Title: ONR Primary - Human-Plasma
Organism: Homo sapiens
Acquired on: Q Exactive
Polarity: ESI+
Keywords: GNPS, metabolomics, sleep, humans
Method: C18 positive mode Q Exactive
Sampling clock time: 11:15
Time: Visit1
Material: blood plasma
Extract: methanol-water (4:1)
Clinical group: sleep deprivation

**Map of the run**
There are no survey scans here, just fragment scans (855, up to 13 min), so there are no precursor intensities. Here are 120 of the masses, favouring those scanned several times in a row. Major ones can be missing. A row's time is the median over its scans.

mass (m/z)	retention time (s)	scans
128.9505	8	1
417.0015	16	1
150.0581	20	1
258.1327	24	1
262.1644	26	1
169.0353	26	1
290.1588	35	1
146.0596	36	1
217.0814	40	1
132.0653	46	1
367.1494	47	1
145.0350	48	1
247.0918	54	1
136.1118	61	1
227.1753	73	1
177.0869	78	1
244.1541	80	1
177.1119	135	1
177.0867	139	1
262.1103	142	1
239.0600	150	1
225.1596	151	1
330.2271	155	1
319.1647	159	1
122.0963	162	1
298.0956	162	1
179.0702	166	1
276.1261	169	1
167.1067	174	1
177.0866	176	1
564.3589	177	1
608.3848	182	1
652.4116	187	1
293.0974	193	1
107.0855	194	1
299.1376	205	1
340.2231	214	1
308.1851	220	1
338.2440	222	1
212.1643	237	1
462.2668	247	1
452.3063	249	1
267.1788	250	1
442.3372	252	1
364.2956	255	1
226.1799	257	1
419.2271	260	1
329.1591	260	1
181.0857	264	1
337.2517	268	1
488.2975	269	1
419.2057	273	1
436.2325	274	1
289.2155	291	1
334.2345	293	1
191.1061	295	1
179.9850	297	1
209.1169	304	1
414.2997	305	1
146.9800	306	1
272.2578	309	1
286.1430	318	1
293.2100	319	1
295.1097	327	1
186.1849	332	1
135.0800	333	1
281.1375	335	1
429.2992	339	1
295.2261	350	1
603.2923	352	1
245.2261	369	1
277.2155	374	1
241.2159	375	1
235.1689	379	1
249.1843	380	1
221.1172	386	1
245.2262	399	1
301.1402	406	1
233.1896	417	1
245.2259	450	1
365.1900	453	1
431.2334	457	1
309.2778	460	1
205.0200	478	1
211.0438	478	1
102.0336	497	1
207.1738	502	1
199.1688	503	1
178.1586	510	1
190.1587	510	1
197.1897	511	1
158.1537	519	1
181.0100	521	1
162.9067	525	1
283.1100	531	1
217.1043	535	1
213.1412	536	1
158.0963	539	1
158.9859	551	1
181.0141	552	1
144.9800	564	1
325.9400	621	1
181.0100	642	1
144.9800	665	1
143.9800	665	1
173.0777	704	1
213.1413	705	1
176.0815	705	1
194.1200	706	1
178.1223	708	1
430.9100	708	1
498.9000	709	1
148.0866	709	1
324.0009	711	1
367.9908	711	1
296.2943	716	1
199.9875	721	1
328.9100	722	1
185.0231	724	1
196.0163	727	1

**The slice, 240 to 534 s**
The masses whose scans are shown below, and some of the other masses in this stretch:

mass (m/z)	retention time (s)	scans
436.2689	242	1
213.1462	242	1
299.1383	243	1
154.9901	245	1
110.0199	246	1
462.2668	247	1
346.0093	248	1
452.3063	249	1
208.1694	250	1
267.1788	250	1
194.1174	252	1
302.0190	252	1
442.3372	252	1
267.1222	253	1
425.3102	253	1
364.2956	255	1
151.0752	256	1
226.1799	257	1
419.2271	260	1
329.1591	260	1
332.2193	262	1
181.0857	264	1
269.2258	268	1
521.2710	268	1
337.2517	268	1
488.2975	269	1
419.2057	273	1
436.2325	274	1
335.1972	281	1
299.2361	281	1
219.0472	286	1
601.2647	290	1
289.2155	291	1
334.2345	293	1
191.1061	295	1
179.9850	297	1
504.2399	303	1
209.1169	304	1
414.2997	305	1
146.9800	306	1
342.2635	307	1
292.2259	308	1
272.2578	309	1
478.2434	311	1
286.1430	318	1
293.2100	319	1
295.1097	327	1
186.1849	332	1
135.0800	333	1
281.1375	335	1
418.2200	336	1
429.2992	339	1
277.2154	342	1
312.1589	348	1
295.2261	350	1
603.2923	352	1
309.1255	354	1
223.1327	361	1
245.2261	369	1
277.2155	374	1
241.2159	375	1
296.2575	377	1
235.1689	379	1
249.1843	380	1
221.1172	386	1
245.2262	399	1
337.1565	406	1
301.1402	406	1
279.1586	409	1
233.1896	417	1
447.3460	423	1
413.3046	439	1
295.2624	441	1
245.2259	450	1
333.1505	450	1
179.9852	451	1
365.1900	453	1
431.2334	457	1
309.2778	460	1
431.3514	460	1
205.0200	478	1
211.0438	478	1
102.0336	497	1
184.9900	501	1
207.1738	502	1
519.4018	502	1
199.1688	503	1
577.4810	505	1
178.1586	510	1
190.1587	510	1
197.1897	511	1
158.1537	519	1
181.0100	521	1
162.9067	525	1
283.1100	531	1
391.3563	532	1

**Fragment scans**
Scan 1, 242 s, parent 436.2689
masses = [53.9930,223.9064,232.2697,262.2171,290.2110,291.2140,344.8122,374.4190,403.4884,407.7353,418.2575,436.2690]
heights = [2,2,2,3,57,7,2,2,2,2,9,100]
The ion is C24H38NO6+. A better scan would help confirm this.
Peaks: 262.2171 = C17H28NO+ | 290.2110 = C18H28NO2+ | 418.2575 = C24H36NO5+ (H2O lost) | 436.2690 = precursor

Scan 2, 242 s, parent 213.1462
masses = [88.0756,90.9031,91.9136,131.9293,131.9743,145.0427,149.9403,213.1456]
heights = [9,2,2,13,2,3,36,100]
Reads as inorganic or metal-containing ion.

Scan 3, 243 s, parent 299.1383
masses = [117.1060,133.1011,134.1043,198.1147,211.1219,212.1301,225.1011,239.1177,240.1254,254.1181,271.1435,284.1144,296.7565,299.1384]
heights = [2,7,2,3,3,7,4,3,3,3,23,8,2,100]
C17H19N2O3+; most likely C17H18N2O3 as [M+H]+. No structure assigned. A better scan would help confirm this.
Peaks: 133.1011 = C10H13+ | 198.1147 = C13H14N2+• | 211.1219 = C14H15N2+ (C3H4O3 lost) | 212.1301 = C14H16N2+• | 225.1011 = C14H13N2O+ (C3H6O2 lost) | 239.1177 = C15H15N2O+ (C2H4O2 lost) | 240.1254 = C15H16N2O+• | 254.1181 = C16H16NO2+ (CH3NO lost) | 271.1435 = C16H19N2O2+ (CO lost) | 284.1144 = C16H16N2O3+• | 299.1384 = precursor

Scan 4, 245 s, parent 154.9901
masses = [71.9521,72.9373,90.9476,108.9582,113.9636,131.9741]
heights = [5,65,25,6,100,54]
Reads as inorganic or metal-containing ion.

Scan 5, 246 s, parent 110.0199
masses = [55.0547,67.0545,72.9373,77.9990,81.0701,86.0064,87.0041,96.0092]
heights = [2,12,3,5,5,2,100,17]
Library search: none. No confident formula.

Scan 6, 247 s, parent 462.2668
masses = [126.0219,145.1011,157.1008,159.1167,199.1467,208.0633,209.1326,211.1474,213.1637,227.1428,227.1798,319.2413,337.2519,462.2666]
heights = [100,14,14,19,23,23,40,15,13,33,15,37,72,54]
Ion formula probably C26H40NO4S+.
Peaks: 126.0219 = C2H8NO3S+ | 145.1011 = C11H13+ | 157.1008 = C12H13+ | 159.1167 = C12H15+ | 208.0633 = C7H14NO4S+ | 209.1326 = C16H17+ | 211.1474 = C16H19+ | 213.1637 = C16H21+ | 227.1428 = C16H19O+ | 227.1798 = C17H23+ | 319.2413 = C24H31+ | 337.2519 = C24H33O+ | 462.2666 = precursor

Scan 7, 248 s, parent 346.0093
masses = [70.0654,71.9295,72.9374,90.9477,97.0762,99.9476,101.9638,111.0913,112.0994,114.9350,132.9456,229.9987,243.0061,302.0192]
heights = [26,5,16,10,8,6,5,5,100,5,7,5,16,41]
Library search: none. No confident formula. Losses from the precursor: CO2 to 302.0192. Fragments with one fitting formula: 111.0913 C6H11N2+, 97.0762 C5H9N2+, 70.0654 C4H8N+.

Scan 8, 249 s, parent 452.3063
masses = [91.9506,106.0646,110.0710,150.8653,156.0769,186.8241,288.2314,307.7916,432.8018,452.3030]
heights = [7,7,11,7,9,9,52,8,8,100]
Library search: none. No confident formula. Fragments with one fitting formula: 156.0769 C6H10N3O2+, 110.0710 C5H8N3+, 106.0646 C7H8N+.

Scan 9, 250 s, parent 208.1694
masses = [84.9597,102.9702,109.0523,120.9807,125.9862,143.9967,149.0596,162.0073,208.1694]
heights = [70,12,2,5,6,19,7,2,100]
Ion formula probably C13H22NO+. A better scan would help confirm this. Some main peaks are unassigned, so the spectrum may be mixed.

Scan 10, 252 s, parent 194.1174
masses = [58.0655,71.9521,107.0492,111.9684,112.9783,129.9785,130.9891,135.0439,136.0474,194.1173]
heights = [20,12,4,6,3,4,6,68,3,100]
C11H16NO2+; most likely C11H16NO2 as [M]+. No structure assigned.
Peaks: 58.0655 = C3H8N+ | 107.0492 = C7H7O+ (C4H9NO lost) | 135.0439 = C8H7O2+ (C3H9N lost) | 194.1173 = precursor
Possible structures for C11H16NO2 [M]+ (probability): (4-carboxyphenyl)methyl-trimethylazanium, C[N+](C)(C)Cc1ccc(C(=O)O)cc1 0.48 | (3-carboxyphenyl)methyl-trimethylazanium, C[N+](C)(C)Cc1cccc(C(=O)O)c1 0.03 | none of these 0.49

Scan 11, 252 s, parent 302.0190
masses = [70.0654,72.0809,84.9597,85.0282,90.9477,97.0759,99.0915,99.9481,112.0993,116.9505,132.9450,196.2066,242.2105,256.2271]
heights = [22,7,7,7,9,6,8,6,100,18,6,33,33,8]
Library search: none. No confident formula. Fragments with one fitting formula: 99.0915 C5H11N2+, 97.0759 C5H9N2+, 85.0282 C4H5O2+, 72.0809 C4H10N+, 70.0654 C4H8N+.

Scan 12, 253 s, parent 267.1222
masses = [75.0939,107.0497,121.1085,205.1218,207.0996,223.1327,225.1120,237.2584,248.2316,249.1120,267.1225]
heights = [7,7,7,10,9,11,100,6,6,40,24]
The ion is C14H19O5+.
Peaks: 107.0497 = C7H7O+ | 205.1218 = C13H17O2+ (CH2O3 lost) | 223.1327 = C13H19O3+ (CO2 lost) | 225.1120 = C12H17O4+ (C2H2O lost) | 249.1120 = C14H17O4+ (H2O lost) | 267.1225 = precursor

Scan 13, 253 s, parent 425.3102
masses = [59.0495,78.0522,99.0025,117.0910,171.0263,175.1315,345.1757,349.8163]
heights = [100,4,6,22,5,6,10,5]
Best structure, with high confidence: PPG (7), CC(O)COC(C)COC(C)COC(C)COC(C)COC(C)COC(C)CO (C21H44O8, [M+H]+). Likely class: Organooxygen compounds.
Peaks: 59.0495 = C3H7O+ | 117.0910 = C6H13O2+
Possible structures for C21H44O8 [M+H]+ (probability): PPG (7), CC(O)COC(C)COC(C)COC(C)COC(C)COC(C)COC(C)CO 0.94 | none of these 0.06

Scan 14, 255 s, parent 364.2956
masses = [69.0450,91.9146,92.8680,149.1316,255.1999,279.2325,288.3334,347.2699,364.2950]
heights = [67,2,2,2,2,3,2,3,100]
Ion formula probably C21H38N3O2+.
Peaks: 69.0450 = C3H5N2+ | 347.2699 = C21H35N2O2+ (NH3 lost) | 364.2950 = precursor

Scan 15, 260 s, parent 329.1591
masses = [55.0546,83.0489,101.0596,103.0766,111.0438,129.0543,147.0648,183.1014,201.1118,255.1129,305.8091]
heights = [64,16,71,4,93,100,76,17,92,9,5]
The ion is C16H25O7+.
Peaks: 55.0546 = C4H7+ | 83.0489 = C5H7O+ | 101.0596 = C5H9O2+ | 111.0438 = C6H7O2+ | 129.0543 = C6H9O3+ | 147.0648 = C6H11O4+ | 183.1014 = C10H15O3+ | 201.1118 = C10H17O4+
Possible structures for C16H26O8 [M+H-H2O]+ (probability): 6-[4-(5-carboxypentanoyloxy)butoxy]-6-oxohexanoic acid, O=C(O)CCCCC(=O)OCCCCOC(=O)CCCCC(=O)O 0.31 | 6-[3-(5-carboxypentanoyloxy)butoxy]-6-oxohexanoic acid, CC(CCOC(=O)CCCCC(=O)O)OC(=O)CCCCC(=O)O 0.12 | CC(COC(=O)CCCCC(=O)O)COC(=O)CCCCC(=O)O 0.12 | none of these 0.45

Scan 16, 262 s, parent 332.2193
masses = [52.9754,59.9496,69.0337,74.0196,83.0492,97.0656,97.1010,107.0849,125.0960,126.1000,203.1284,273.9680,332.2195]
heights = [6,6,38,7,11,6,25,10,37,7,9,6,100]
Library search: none. No confident formula. Fragments with one fitting formula: 125.0960 C8H13O+, 107.0849 C8H11+, 97.1010 C7H13+, 83.0492 C5H7O+, 69.0337 C4H5O+.

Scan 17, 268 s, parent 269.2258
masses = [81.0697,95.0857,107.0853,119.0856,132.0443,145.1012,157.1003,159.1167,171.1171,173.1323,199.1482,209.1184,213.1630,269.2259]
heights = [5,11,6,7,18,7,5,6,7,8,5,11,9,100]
Ion formula probably C20H29+.
Peaks: 81.0697 = C6H9+ | 95.0857 = C7H11+ | 107.0853 = C8H11+ | 119.0856 = C9H11+ | 145.1012 = C11H13+ | 157.1003 = C12H13+ | 159.1167 = C12H15+ | 171.1171 = C13H15+ (C7H14 lost) | 173.1323 = C13H17+ (C7H12 lost) | 199.1482 = C15H19+ (C5H10 lost) | 213.1630 = C16H21+ (C4H8 lost) | 269.2259 = precursor

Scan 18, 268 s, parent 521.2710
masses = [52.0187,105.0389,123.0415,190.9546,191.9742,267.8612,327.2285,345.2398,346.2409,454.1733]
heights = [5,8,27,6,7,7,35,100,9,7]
C26H42NaO9+; most likely C26H42O9 as [M+Na]+. No structure assigned.
Peaks: 123.0415 = C5H8NaO2+ | 327.2285 = C20H32NaO2+ | 345.2398 = C20H34NaO3+

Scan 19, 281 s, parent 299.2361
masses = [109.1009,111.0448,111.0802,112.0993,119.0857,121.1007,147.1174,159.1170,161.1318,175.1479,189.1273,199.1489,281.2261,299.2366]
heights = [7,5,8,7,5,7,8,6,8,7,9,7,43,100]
The ion is C21H31O+. Likely class: Steroids and steroid derivatives.
Peaks: 109.1009 = C8H13+ | 111.0802 = C7H11O+ | 119.0857 = C9H11+ | 121.1007 = C9H13+ | 147.1174 = C11H15+ | 159.1170 = C12H15+ | 161.1318 = C12H17+ | 175.1479 = C13H19+ | 189.1273 = C13H17O+ | 199.1489 = C15H19+ | 281.2261 = C21H29+ (H2O lost) | 299.2366 = precursor

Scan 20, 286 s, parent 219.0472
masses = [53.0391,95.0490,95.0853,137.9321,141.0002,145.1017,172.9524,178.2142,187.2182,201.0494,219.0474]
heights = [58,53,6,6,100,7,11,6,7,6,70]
The ion is C12H11O2S+. Likely class: Benzene and substituted derivatives.
Peaks: 53.0391 = C4H5+ | 95.0490 = C6H7O+ | 141.0002 = C6H5O2S+ (C6H6 lost) | 219.0474 = precursor

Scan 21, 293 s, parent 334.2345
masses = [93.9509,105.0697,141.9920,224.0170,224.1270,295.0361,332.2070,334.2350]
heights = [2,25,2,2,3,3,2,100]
The ion is C18H33NNaO3+. Another ion of the same compound would help confirm this.
Peaks: 105.0697 = C8H9+ | 334.2350 = precursor

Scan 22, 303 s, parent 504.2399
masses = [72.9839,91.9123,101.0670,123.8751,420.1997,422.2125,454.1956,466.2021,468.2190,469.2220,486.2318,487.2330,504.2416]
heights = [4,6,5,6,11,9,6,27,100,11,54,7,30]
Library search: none. Ranked ion formulas (unconfirmed): C27H38NO6S+, score 0.35. Losses from the precursor: 2 H2O to 468.2190.

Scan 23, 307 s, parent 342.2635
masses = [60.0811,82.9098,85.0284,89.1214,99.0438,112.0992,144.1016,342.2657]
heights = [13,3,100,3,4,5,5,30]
The ion is C19H36NO4+. Likely class: Fatty Acyls.
Peaks: 60.0811 = C3H10N+ | 85.0284 = C4H5O2+ | 144.1016 = C7H14NO2+ | 342.2657 = precursor

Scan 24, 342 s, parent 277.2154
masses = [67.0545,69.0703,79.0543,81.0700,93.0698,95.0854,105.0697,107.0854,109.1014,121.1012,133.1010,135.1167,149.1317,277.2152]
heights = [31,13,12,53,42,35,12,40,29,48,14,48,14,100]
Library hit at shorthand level: FA 18:3;O | C18H30O3 | [M+H-H2O]+. (fatty acid).
Peaks: 67.0545 = C5H7+ | 69.0703 = C5H9+ | 79.0543 = C6H7+ | 81.0700 = C6H9+ | 93.0698 = C7H9+ | 95.0854 = C7H11+ | 105.0697 = C8H9+ | 107.0854 = C8H11+ | 109.1014 = C8H13+ | 121.1012 = C9H13+ | 133.1010 = C10H13+ | 135.1167 = C10H15+ | 149.1317 = C11H17+ | 277.2152 = precursor

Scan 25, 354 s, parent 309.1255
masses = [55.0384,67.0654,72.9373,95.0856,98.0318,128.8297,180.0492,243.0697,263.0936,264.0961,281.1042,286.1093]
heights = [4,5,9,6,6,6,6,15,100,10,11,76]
Reads as iron adduct ion (FeC14H25N2O2+).

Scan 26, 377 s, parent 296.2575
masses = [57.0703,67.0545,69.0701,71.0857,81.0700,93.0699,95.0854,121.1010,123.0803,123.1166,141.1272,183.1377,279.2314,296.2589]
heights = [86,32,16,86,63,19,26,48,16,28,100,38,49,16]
The ion is C18H34NO2+.
Peaks: 57.0703 = C4H9+ | 67.0545 = C5H7+ | 69.0701 = C5H9+ | 71.0857 = C5H11+ | 81.0700 = C6H9+ | 93.0699 = C7H9+ | 95.0854 = C7H11+ | 121.1010 = C9H13+ | 123.0803 = C8H11O+ | 123.1166 = C9H15+ | 141.1272 = C9H17O+ | 183.1377 = C11H19O2+ | 279.2314 = C18H31O2+ (NH3 lost) | 296.2589 = precursor

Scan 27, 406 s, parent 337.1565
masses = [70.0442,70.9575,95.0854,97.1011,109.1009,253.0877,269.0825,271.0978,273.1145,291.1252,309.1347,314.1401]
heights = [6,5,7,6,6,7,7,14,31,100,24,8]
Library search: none. No confident formula. Fragments with one fitting formula: 109.1009 C8H13+, 97.1011 C7H13+, 95.0854 C7H11+.

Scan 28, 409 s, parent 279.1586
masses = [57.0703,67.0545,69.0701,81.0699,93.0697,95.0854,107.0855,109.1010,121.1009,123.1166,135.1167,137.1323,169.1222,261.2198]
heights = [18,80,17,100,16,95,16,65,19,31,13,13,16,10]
C16H23O4+; most likely C16H22O4 as [M+H]+. No structure assigned.
Peaks: 57.0703 = C4H9+ | 67.0545 = C5H7+ | 69.0701 = C5H9+ | 81.0699 = C6H9+ | 93.0697 = C7H9+ | 95.0854 = C7H11+ | 107.0855 = C8H11+ | 109.1010 = C8H13+ | 121.1009 = C9H13+ | 123.1166 = C9H15+ | 135.1167 = C10H15+ | 137.1323 = C10H17+ | 169.1222 = C10H17O2+

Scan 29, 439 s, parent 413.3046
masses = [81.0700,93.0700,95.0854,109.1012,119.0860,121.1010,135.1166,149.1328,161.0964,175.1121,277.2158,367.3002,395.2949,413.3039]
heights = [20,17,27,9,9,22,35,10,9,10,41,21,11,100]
The ion is C27H41O3+. Likely class: Steroids and steroid derivatives.
Peaks: 81.0700 = C6H9+ | 93.0700 = C7H9+ | 95.0854 = C7H11+ | 109.1012 = C8H13+ | 119.0860 = C9H11+ | 121.1010 = C9H13+ | 135.1166 = C10H15+ | 149.1328 = C11H17+ | 161.0964 = C11H13O+ | 175.1121 = C12H15O+ | 277.2158 = C18H29O2+ | 367.3002 = C26H39O+ (CH2O2 lost) | 395.2949 = C27H39O2+ (H2O lost) | 413.3039 = precursor

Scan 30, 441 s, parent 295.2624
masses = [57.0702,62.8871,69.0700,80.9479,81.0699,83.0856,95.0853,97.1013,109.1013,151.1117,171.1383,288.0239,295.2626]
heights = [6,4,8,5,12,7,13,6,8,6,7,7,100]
The ion is C19H35O2+. Likely class: Fatty Acyls.
Peaks: 57.0702 = C4H9+ | 69.0700 = C5H9+ | 81.0699 = C6H9+ | 83.0856 = C6H11+ | 95.0853 = C7H11+ | 97.1013 = C7H13+ | 109.1013 = C8H13+ | 151.1117 = C10H15O+ | 171.1383 = C10H19O2+ | 295.2626 = precursor

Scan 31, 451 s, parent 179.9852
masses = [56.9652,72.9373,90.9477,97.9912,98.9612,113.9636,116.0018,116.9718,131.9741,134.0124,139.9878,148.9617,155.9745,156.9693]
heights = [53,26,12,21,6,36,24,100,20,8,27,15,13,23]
Reads as inorganic or metal-containing ion.

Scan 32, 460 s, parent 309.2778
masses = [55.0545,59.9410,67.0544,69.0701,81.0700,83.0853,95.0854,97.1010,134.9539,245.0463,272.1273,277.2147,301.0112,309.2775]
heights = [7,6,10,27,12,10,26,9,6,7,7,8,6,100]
The ion is C20H37O2+. Likely class: Fatty Acyls. A better scan would help confirm this.
Peaks: 55.0545 = C4H7+ | 67.0544 = C5H7+ | 69.0701 = C5H9+ | 81.0700 = C6H9+ | 83.0853 = C6H11+ | 95.0854 = C7H11+ | 97.1010 = C7H13+ | 309.2775 = precursor

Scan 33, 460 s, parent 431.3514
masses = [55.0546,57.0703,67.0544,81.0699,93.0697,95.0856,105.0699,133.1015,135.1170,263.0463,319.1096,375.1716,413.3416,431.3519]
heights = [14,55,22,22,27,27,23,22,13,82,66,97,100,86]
The ion is C28H47O3+.
Peaks: 55.0546 = C4H7+ | 57.0703 = C4H9+ | 67.0544 = C5H7+ | 81.0699 = C6H9+ | 93.0697 = C7H9+ | 95.0856 = C7H11+ | 105.0699 = C8H9+ | 133.1015 = C10H13+ | 135.1170 = C10H15+ | 413.3416 = C28H45O2+ (H2O lost) | 431.3519 = precursor
Possible structures for C28H46O3 [M+H]+ (probability): 3beta-Hydroxy-5alpha-cholest-7-ene-4alpha-carboxylate, CC(C)CCCC(C)C1CCC2C3=CCC4C(C(=O)O)C(O)CCC4(C)C3CCC21C 0.25 | CC(CCC(=O)OC(C)(C)C)C1CCC2C3CC=C4CC(O)CCC4(C)C3CCC12C 0.09 | Parguesterol B, C=C(CCC(C)C1CCC2C3C(CCC12C)C1(C)CCC(O)CC1(O)C3C=O)C(C)C 0.07 | none of these 0.59

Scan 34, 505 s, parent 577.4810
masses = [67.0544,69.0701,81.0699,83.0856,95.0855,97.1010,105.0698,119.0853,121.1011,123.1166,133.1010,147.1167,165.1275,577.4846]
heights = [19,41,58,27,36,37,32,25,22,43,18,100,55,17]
Precursor ion composition C36H65O5+; no structure assigned.
Peaks: 67.0544 = C5H7+ | 69.0701 = C5H9+ | 81.0699 = C6H9+ | 83.0856 = C6H11+ | 95.0855 = C7H11+ | 97.1010 = C7H13+ | 105.0698 = C8H9+ | 119.0853 = C9H11+ | 121.1011 = C9H13+ | 123.1166 = C9H15+ | 133.1010 = C10H13+ | 147.1167 = C11H15+ | 165.1275 = C11H17O+ | 577.4846 = precursor

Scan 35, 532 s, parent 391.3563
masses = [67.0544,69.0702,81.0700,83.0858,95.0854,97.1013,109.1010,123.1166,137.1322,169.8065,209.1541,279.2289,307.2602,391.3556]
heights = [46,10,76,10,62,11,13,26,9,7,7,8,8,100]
The ion is C26H47O2+. Likely class: Fatty Acyls.
Peaks: 67.0544 = C5H7+ | 69.0702 = C5H9+ | 81.0700 = C6H9+ | 83.0858 = C6H11+ | 95.0854 = C7H11+ | 97.1013 = C7H13+ | 109.1010 = C8H13+ | 123.1166 = C9H15+ | 137.1322 = C10H17+ | 209.1541 = C13H21O2+ | 391.3556 = precursor

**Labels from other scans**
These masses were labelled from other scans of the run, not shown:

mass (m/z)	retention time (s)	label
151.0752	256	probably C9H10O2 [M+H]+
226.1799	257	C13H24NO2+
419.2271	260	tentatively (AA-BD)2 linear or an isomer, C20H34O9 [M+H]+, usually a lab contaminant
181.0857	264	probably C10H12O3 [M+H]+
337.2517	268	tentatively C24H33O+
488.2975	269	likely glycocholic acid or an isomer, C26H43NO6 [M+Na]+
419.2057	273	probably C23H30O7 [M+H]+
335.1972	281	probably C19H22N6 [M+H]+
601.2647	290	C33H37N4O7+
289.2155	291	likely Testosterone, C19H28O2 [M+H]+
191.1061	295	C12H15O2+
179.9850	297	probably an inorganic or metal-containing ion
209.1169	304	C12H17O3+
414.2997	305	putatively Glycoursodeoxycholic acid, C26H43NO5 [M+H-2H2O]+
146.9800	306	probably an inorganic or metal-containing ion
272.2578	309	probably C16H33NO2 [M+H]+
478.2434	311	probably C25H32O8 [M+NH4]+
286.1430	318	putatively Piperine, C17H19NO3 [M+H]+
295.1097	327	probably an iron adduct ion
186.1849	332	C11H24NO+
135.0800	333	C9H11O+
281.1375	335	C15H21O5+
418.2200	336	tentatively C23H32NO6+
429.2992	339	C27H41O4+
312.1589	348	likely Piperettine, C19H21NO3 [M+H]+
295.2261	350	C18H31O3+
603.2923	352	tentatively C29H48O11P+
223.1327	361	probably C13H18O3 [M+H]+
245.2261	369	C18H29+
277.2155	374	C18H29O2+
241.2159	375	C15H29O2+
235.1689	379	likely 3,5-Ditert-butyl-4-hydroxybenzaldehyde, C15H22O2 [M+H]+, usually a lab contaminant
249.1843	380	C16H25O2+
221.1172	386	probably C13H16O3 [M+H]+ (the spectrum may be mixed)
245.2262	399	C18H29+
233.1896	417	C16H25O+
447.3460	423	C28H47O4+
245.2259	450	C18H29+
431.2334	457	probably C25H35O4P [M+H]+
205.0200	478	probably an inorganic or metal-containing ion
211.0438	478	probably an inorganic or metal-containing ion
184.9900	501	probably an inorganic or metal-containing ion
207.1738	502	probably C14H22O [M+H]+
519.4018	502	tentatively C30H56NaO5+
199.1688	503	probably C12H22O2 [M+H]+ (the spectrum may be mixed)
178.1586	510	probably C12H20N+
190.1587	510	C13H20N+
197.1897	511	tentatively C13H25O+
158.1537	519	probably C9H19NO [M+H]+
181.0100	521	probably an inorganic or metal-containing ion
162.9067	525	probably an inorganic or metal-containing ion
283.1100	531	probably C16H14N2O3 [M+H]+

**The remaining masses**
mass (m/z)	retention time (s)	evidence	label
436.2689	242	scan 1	probably C24H38NO6+
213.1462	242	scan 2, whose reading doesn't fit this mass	unassigned
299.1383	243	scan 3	probably C17H18N2O3 [M+H]+
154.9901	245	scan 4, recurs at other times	probably an inorganic or metal-containing ion (perhaps background, or a peak's tail)
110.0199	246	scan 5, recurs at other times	unassigned (perhaps background, or a peak's tail)
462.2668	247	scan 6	tentatively C26H40NO4S+
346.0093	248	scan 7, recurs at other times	unassigned (perhaps background, or a peak's tail)
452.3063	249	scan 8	unassigned
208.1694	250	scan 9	tentatively C13H22NO+ (the spectrum may be mixed)
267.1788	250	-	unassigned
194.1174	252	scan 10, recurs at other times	probably C11H16NO2 [M]+ (perhaps background, or a peak's tail)
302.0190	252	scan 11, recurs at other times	unassigned (perhaps background, or a peak's tail)
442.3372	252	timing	probably [M+NH4]+ of the molecule that gives 425.3102 (PPG (7)), usually a lab contaminant
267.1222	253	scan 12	C14H19O5+
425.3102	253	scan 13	PPG (7), C21H44O8 [M+H]+, usually a lab contaminant
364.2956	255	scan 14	tentatively C21H38N3O2+
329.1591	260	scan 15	C16H25O7+
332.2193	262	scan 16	unassigned
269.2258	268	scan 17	tentatively C20H29+
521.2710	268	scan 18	probably C26H42O9 [M+Na]+
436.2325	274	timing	probably [M+NH4]+ of the molecule that gives 419.2057 (C23H30O7)
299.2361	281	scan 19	C21H31O+
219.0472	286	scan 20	C12H11O2S+
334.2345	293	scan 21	probably C18H33NNaO3+
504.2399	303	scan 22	unassigned
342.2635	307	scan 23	C19H36NO4+
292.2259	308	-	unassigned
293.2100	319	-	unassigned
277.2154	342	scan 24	putatively FA 18:3;O, C18H30O3 [M+H-H2O]+
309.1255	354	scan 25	probably an iron adduct ion
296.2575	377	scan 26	C18H34NO2+
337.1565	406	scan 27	unassigned
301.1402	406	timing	probably [M+Na]+ of the molecule that gives 279.1586 (C16H22O4)
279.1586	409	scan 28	probably C16H22O4 [M+H]+
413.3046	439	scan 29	C27H41O3+
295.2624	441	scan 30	C19H35O2+
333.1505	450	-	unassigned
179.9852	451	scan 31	probably an inorganic or metal-containing ion
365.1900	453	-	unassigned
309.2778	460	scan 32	probably C20H37O2+
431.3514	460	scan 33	C28H47O3+
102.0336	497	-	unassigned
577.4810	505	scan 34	C36H65O5+
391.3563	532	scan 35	C26H47O2+

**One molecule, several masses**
- At 253 s, 2 masses probably come from one molecule, PPG (7) (C21H44O8), usually a lab contaminant: 425.3102 [M+H]+ and 442.3372 [M+NH4]+.
- At 273 s, 2 masses probably come from one molecule, C23H30O7: 419.2057 [M+H]+ and 436.2325 [M+NH4]+.
- At 409 s, 2 masses probably come from one molecule, C16H22O4: 279.1586 [M+H]+ and 301.1402 [M+Na]+.